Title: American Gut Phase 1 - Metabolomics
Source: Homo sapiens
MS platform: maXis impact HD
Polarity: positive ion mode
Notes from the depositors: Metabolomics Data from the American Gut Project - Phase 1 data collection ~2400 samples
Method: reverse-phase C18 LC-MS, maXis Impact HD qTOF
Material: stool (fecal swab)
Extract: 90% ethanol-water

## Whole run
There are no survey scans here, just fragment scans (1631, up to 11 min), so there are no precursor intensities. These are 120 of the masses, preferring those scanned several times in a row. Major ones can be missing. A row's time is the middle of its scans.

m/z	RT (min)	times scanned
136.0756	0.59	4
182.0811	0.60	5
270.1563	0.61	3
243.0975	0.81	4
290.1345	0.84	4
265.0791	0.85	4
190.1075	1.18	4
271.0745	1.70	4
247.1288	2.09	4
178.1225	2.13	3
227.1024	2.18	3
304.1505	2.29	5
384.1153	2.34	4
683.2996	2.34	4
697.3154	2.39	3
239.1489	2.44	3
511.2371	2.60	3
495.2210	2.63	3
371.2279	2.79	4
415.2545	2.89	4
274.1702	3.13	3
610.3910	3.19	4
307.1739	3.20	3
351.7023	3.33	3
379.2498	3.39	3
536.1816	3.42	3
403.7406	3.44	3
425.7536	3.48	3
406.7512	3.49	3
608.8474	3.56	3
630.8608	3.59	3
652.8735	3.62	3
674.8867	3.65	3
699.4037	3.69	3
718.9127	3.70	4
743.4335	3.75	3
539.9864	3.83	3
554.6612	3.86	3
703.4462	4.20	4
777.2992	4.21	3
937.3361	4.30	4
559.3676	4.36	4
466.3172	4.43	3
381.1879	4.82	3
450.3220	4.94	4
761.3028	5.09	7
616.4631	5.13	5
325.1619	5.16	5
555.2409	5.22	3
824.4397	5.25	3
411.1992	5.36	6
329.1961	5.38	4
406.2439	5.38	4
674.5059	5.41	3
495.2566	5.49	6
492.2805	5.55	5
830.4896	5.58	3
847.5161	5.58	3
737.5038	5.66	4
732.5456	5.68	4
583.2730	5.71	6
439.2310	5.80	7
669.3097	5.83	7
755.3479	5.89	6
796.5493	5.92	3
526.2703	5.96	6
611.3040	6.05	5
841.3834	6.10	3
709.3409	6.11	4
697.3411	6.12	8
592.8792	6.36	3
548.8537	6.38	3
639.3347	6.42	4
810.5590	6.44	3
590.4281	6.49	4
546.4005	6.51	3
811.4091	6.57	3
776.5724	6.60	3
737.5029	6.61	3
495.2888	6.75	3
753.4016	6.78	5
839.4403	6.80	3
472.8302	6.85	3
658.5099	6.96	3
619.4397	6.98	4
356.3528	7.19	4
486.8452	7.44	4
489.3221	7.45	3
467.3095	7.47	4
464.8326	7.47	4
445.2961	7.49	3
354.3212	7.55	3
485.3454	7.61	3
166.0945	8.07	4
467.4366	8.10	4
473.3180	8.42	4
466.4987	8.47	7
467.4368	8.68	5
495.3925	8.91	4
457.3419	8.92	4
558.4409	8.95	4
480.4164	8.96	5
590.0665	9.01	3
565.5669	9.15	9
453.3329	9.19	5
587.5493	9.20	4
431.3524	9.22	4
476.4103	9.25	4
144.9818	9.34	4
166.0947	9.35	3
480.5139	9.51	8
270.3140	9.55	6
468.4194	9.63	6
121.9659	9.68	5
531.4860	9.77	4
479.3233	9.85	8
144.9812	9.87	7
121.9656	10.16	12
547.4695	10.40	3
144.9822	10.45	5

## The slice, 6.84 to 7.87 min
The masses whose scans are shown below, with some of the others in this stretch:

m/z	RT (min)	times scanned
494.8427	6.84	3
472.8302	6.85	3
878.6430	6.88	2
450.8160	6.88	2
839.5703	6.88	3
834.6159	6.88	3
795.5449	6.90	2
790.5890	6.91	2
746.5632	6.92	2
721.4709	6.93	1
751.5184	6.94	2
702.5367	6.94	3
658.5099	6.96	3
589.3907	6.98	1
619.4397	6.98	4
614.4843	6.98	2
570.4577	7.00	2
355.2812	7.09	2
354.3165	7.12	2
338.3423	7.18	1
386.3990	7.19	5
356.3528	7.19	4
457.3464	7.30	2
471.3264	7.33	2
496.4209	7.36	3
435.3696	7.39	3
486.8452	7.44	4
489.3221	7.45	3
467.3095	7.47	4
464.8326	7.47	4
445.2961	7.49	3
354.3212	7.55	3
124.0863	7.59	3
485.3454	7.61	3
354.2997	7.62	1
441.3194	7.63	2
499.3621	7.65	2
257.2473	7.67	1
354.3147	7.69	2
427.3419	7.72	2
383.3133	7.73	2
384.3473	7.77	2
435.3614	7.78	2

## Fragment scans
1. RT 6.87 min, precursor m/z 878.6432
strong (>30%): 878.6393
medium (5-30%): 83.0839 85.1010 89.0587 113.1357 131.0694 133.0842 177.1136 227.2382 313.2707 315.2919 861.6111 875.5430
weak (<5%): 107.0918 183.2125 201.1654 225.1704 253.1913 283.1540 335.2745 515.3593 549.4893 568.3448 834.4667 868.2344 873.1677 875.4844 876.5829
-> Ion formula probably C43H92NO16+. This scan alone may not settle the call.

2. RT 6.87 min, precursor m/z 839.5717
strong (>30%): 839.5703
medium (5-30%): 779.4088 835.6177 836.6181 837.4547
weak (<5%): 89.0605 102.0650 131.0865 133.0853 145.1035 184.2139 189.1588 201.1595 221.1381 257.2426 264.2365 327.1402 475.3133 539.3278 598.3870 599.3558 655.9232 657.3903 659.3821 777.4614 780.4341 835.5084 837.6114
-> Ion formula probably C41H84NaO15+. This ion alone may not settle the call.

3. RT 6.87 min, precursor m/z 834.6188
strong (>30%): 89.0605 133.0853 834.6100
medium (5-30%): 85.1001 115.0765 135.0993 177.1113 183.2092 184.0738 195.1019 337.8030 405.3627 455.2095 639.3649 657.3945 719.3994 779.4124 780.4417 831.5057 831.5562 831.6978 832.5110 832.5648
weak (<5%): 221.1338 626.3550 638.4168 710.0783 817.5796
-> By mass alone: 89.0605 C4H9O2+, 85.1001 C6H13+. Commonly read as 89.0605 (polyethylene glycol unit), though other structures fit. No confident formula. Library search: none.

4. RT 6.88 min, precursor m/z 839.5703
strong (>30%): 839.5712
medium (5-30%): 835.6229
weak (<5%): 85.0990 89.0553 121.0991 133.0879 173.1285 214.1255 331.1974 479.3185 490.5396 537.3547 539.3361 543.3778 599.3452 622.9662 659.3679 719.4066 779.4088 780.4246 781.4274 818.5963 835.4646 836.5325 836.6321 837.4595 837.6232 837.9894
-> Ion formula probably C41H84NaO15+. This ion alone may not settle the call.

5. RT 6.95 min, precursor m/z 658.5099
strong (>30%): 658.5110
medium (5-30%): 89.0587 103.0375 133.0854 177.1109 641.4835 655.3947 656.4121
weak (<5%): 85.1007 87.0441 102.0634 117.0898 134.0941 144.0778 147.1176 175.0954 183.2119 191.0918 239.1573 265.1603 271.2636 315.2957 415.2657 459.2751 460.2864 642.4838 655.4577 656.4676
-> Tentatively C13-Alcohol-10-ethoxylate, CCCCCCCCCCCCCOCCOCCOCCOCCOCCOCCOCCOCCOCCOCCO or a related isomer (C33H68O11, [M+NH4]+). Class: Organooxygen compounds.
Annotated peaks: 85.1007 = C6H13+ | 87.0441 = C4H7O2+ | 89.0587 = C4H9O2+ | 117.0898 = C6H13O2+ | 133.0854 = C6H13O3+ | 175.0954 = C8H15O4+ | 191.0918 = C8H15O5+ | 271.2636 = C17H35O2+ | 641.4835 = C33H69O11+ (loss of NH3) | 658.5110 = precursor
Chance of each structure for C33H68O11 [M+NH4]+: C13-Alcohol-10-ethoxylate, CCCCCCCCCCCCCOCCOCCOCCOCCOCCOCCOCCOCCOCCOCCO: 38% | CC(C)CCCCCCCCCCOCCOCCOCCOCCOCCOCCOCCOCCOCCOCCO: 3% | something else: 59%

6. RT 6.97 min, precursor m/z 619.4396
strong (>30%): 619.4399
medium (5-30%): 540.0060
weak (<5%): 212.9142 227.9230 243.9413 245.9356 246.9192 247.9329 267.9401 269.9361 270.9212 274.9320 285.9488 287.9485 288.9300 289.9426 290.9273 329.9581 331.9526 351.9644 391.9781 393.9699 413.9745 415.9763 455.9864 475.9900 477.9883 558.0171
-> Ion formula probably C31H64NaO10+. This ion alone may not settle the call.

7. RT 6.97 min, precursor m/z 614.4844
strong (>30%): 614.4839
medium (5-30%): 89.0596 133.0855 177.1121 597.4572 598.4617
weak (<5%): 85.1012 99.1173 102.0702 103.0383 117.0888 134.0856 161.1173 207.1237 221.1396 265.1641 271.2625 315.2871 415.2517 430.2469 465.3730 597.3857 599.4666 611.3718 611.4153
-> Tentatively CCCCCCCCCCCCCOCCOCCOCCOCCOCCOCCOCCOCCOCCO or a related isomer (C31H64O10, [M+NH4]+).
Annotated peaks: 85.1012 = C6H13+ | 89.0596 = C4H9O2+ | 99.1173 = C7H15+ | 103.0383 = C4H7O3+ | 133.0855 = C6H13O3+ | 161.1173 = C8H17O3+ | 221.1396 = C13H19NO2+• | 265.1641 = C12H25O6+ | 271.2625 = C17H35O2+ | 315.2871 = C19H39O3+ | 415.2517 = C18H39O10+ (loss of C13H29N) | 597.4572 = C31H65O10+ (loss of NH3) | 614.4839 = precursor
Chance of each structure for C31H64O10 [M+NH4]+: CCCCCCCCCCCCCOCCOCCOCCOCCOCCOCCOCCOCCOCCO: 37% | CC(C)CCCCCCCCCCOCCOCCOCCOCCOCCOCCOCCOCCOCCO: 6% | CCCCCCCCCCC(C)COCCOCCOCCOCCOCCOCCOCCOCCOCCO: 4% | something else: 53%

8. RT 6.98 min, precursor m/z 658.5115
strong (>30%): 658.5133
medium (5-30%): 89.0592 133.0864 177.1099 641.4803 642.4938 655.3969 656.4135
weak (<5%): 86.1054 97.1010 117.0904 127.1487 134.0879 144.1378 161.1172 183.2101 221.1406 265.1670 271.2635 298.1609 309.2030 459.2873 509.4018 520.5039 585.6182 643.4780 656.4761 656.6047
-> Tentatively C13-Alcohol-10-ethoxylate, CCCCCCCCCCCCCOCCOCCOCCOCCOCCOCCOCCOCCOCCOCCO or a related isomer (C33H68O11, [M+NH4]+). Class: Organooxygen compounds.
Annotated peaks: 89.0592 = C4H9O2+ | 97.1010 = C7H13+ | 117.0904 = C6H13O2+ | 127.1487 = C9H19+ | 133.0864 = C6H13O3+ | 161.1172 = C8H17O3+ | 183.2101 = C13H27+ | 221.1406 = C13H19NO2+• | 265.1670 = C15H23NO3+• | 271.2635 = C17H35O2+ | 509.4018 = C27H57O8+ (loss of C6H15NO3) | 641.4803 = C33H69O11+ (loss of NH3) | 658.5133 = precursor
Chance of each structure for C33H68O11 [M+NH4]+: C13-Alcohol-10-ethoxylate, CCCCCCCCCCCCCOCCOCCOCCOCCOCCOCCOCCOCCOCCOCCO: 38% | CC(C)CCCCCCCCCCOCCOCCOCCOCCOCCOCCOCCOCCOCCOCCO: 3% | something else: 59%

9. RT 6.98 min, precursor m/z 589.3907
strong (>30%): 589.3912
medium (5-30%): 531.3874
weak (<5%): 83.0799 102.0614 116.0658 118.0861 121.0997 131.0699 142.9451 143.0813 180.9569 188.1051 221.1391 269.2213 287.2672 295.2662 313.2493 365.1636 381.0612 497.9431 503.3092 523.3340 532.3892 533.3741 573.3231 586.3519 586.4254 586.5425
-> [M+Na]+ of C29H58O10; probably CCCCCCCCCCCCCOCCOCCOCCOCCOCCOCCOCCOCC(=O)O or a near isomer. This scan alone may not settle the call.
Annotated peaks: 131.0699 = C6H11O3+ | 221.1391 = C10H21O5+ | 589.3912 = precursor

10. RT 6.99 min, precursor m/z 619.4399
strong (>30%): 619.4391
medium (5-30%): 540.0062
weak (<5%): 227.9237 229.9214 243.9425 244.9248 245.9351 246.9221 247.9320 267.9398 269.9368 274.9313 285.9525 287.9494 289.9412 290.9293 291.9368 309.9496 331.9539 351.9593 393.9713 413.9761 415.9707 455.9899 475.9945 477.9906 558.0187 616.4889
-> Elutes with scan 7, and together they fit one molecule, C31H64O10, as [M+NH4]+ there and [M+Na]+ here. That would make the ion C31H64NaO10+.

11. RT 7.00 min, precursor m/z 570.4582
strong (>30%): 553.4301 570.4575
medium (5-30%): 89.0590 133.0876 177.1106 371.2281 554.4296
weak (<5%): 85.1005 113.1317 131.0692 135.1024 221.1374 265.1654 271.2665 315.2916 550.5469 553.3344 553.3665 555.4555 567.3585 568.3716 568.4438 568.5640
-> Ion formula C29H64NO9+; adduct and structure open. Class: Organooxygen compounds.
Annotated peaks: 85.1005 = C6H13+ | 89.0590 = C4H9O2+ | 113.1317 = C8H17+ | 131.0692 = C6H11O3+ | 221.1374 = C10H21O5+ | 265.1654 = C12H25O6+ | 371.2281 = C16H35O9+ (loss of C13H29N) | 553.4301 = C29H61O9+ (loss of NH3) | 570.4575 = precursor

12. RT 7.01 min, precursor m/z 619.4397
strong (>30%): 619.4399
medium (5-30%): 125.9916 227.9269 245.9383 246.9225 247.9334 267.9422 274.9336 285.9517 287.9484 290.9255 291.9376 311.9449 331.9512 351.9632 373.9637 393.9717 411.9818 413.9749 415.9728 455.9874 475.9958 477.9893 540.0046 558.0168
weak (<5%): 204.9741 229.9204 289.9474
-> Elutes with scan 7, and together they fit one molecule, C31H64O10, as [M+NH4]+ there and [M+Na]+ here. The ion is then C31H64NaO10+.

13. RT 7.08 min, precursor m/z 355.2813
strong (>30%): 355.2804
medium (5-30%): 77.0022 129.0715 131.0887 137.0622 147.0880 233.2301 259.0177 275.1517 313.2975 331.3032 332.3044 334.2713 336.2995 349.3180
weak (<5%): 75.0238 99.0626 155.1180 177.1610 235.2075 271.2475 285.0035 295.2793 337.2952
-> Ion formula C19H40NaO4+; adduct and structure open. This ion alone may not settle the call.

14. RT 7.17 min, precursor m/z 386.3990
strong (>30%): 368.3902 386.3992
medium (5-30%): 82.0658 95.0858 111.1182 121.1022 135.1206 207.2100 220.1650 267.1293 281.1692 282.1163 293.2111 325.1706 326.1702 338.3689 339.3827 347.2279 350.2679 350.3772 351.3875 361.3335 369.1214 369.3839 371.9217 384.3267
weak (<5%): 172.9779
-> Ion formula probably C24H52NO2+.
Annotated peaks: 82.0658 = C5H8N+ | 95.0858 = C7H11+ | 207.2100 = C15H27+ | 350.3772 = C24H48N+ (loss of 2 H2O) | 368.3902 = C24H50NO+ (loss of H2O) | 386.3992 = precursor

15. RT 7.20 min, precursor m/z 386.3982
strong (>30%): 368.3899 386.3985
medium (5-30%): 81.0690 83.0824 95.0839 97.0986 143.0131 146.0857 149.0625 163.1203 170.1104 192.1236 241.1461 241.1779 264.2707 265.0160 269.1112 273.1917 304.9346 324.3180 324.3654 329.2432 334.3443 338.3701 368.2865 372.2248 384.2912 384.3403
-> Ion formula probably C24H52NO2+.
Annotated peaks: 81.0690 = C6H9+ | 334.3443 = C23H44N+ | 368.3899 = C24H50NO+ (loss of H2O) | 386.3985 = precursor

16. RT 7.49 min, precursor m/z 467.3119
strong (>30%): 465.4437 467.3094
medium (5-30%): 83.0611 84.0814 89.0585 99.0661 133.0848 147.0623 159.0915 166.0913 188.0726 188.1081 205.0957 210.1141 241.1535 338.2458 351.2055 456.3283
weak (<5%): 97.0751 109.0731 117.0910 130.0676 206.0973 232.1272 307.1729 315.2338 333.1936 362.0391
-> By mass alone: 159.0915 C10H11N2+, 117.0910 C6H13O2+, 99.0661 C3H7N4+, 97.0751 C5H9N2+, 84.0814 C5H10N+, 83.0611 C4H7N2+. Commonly read as 159.0915 (tryptophan immonium), 84.0814 (lysine or pipecolate immonium), though other structures fit. No confident formula. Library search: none.

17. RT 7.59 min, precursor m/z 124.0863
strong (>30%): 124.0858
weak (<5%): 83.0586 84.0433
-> Ion formula C6H10N3+; adduct and structure open. This scan alone may not settle the call.

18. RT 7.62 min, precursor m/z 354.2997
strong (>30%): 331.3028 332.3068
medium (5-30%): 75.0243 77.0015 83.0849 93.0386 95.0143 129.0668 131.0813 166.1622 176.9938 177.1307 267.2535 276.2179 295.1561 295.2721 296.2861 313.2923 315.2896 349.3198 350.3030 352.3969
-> By mass alone: 131.0813 C5H11N2O2+, 83.0849 C6H11+. No confident formula. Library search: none.

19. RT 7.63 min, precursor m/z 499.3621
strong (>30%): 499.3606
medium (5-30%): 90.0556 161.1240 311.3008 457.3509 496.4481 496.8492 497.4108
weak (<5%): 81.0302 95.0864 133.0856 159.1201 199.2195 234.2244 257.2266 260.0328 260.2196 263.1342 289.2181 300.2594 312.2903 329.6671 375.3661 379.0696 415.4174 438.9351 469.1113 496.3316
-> Ion formula probably C26H52NaO7+. This ion alone may not settle the call.

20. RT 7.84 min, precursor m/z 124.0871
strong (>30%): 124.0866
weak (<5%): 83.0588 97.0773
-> Ion formula C6H10N3+; adduct and structure open. This scan alone may not settle the call.

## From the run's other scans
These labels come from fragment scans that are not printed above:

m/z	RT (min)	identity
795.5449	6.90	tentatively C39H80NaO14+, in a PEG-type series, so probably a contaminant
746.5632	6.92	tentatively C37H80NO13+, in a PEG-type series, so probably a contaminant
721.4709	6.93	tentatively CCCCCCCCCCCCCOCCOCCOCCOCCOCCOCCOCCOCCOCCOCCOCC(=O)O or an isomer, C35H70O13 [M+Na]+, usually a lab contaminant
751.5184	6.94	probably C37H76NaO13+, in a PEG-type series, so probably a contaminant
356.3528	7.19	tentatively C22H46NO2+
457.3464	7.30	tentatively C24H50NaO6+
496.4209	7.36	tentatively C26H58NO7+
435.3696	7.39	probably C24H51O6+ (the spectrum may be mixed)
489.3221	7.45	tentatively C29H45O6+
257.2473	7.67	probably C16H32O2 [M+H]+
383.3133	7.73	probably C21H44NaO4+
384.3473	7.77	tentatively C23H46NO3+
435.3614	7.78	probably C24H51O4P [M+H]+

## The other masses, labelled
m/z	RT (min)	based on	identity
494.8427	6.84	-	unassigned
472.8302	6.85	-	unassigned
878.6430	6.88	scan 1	tentatively C43H92NO16+, in a PEG-type series, so probably a contaminant
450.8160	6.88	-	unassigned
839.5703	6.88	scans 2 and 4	tentatively C41H84NaO15+, in a PEG-type series, so probably a contaminant
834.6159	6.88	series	likely an ethoxylated polymer, in a series 44.026 Da apart in neutral mass
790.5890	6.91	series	likely an ethoxylated polymer, in a series 44.026 Da apart in neutral mass
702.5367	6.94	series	likely an ethoxylated polymer, in a series 44.026 Da apart in neutral mass
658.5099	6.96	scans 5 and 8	tentatively C13-Alcohol-10-ethoxylate or an isomer, C33H68O11 [M+NH4]+, usually a lab contaminant
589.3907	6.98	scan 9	likely CCCCCCCCCCCCCOCCOCCOCCOCCOCCOCCOCCOCC(=O)O or an isomer, C29H58O10 [M+Na]+, usually a lab contaminant
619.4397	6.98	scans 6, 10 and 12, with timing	probably [M+Na]+ of the molecule that gives 614.4843 (tentatively CCCCCCCCCCCCCOCCOCCOCCOCCOCCOCCOCCOCCOCCO or an isomer), usually a lab contaminant
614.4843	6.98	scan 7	tentatively CCCCCCCCCCCCCOCCOCCOCCOCCOCCOCCOCCOCCOCCO or an isomer, C31H64O10 [M+NH4]+, usually a lab contaminant
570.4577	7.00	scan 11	C29H64NO9+, in a PEG-type series, so probably a contaminant
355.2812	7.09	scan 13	probably C19H40NaO4+
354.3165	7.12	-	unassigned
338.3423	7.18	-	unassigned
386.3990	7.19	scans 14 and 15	tentatively C24H52NO2+
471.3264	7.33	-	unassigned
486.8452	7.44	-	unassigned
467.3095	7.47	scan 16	unassigned
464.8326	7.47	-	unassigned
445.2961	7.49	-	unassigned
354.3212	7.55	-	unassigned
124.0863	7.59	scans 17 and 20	probably C6H10N3+
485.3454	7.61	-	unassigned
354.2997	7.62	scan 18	unassigned
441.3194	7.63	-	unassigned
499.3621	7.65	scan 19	tentatively C26H52NaO7+
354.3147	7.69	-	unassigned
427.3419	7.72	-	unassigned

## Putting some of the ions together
- At 6.98 min, 2 masses probably come from one molecule, tentatively CCCCCCCCCCCCCOCCOCCOCCOCCOCCOCCOCCOCCOCCO or an isomer (C31H64O10), usually a lab contaminant: 614.4843 [M+NH4]+ and 619.4397 [M+Na]+.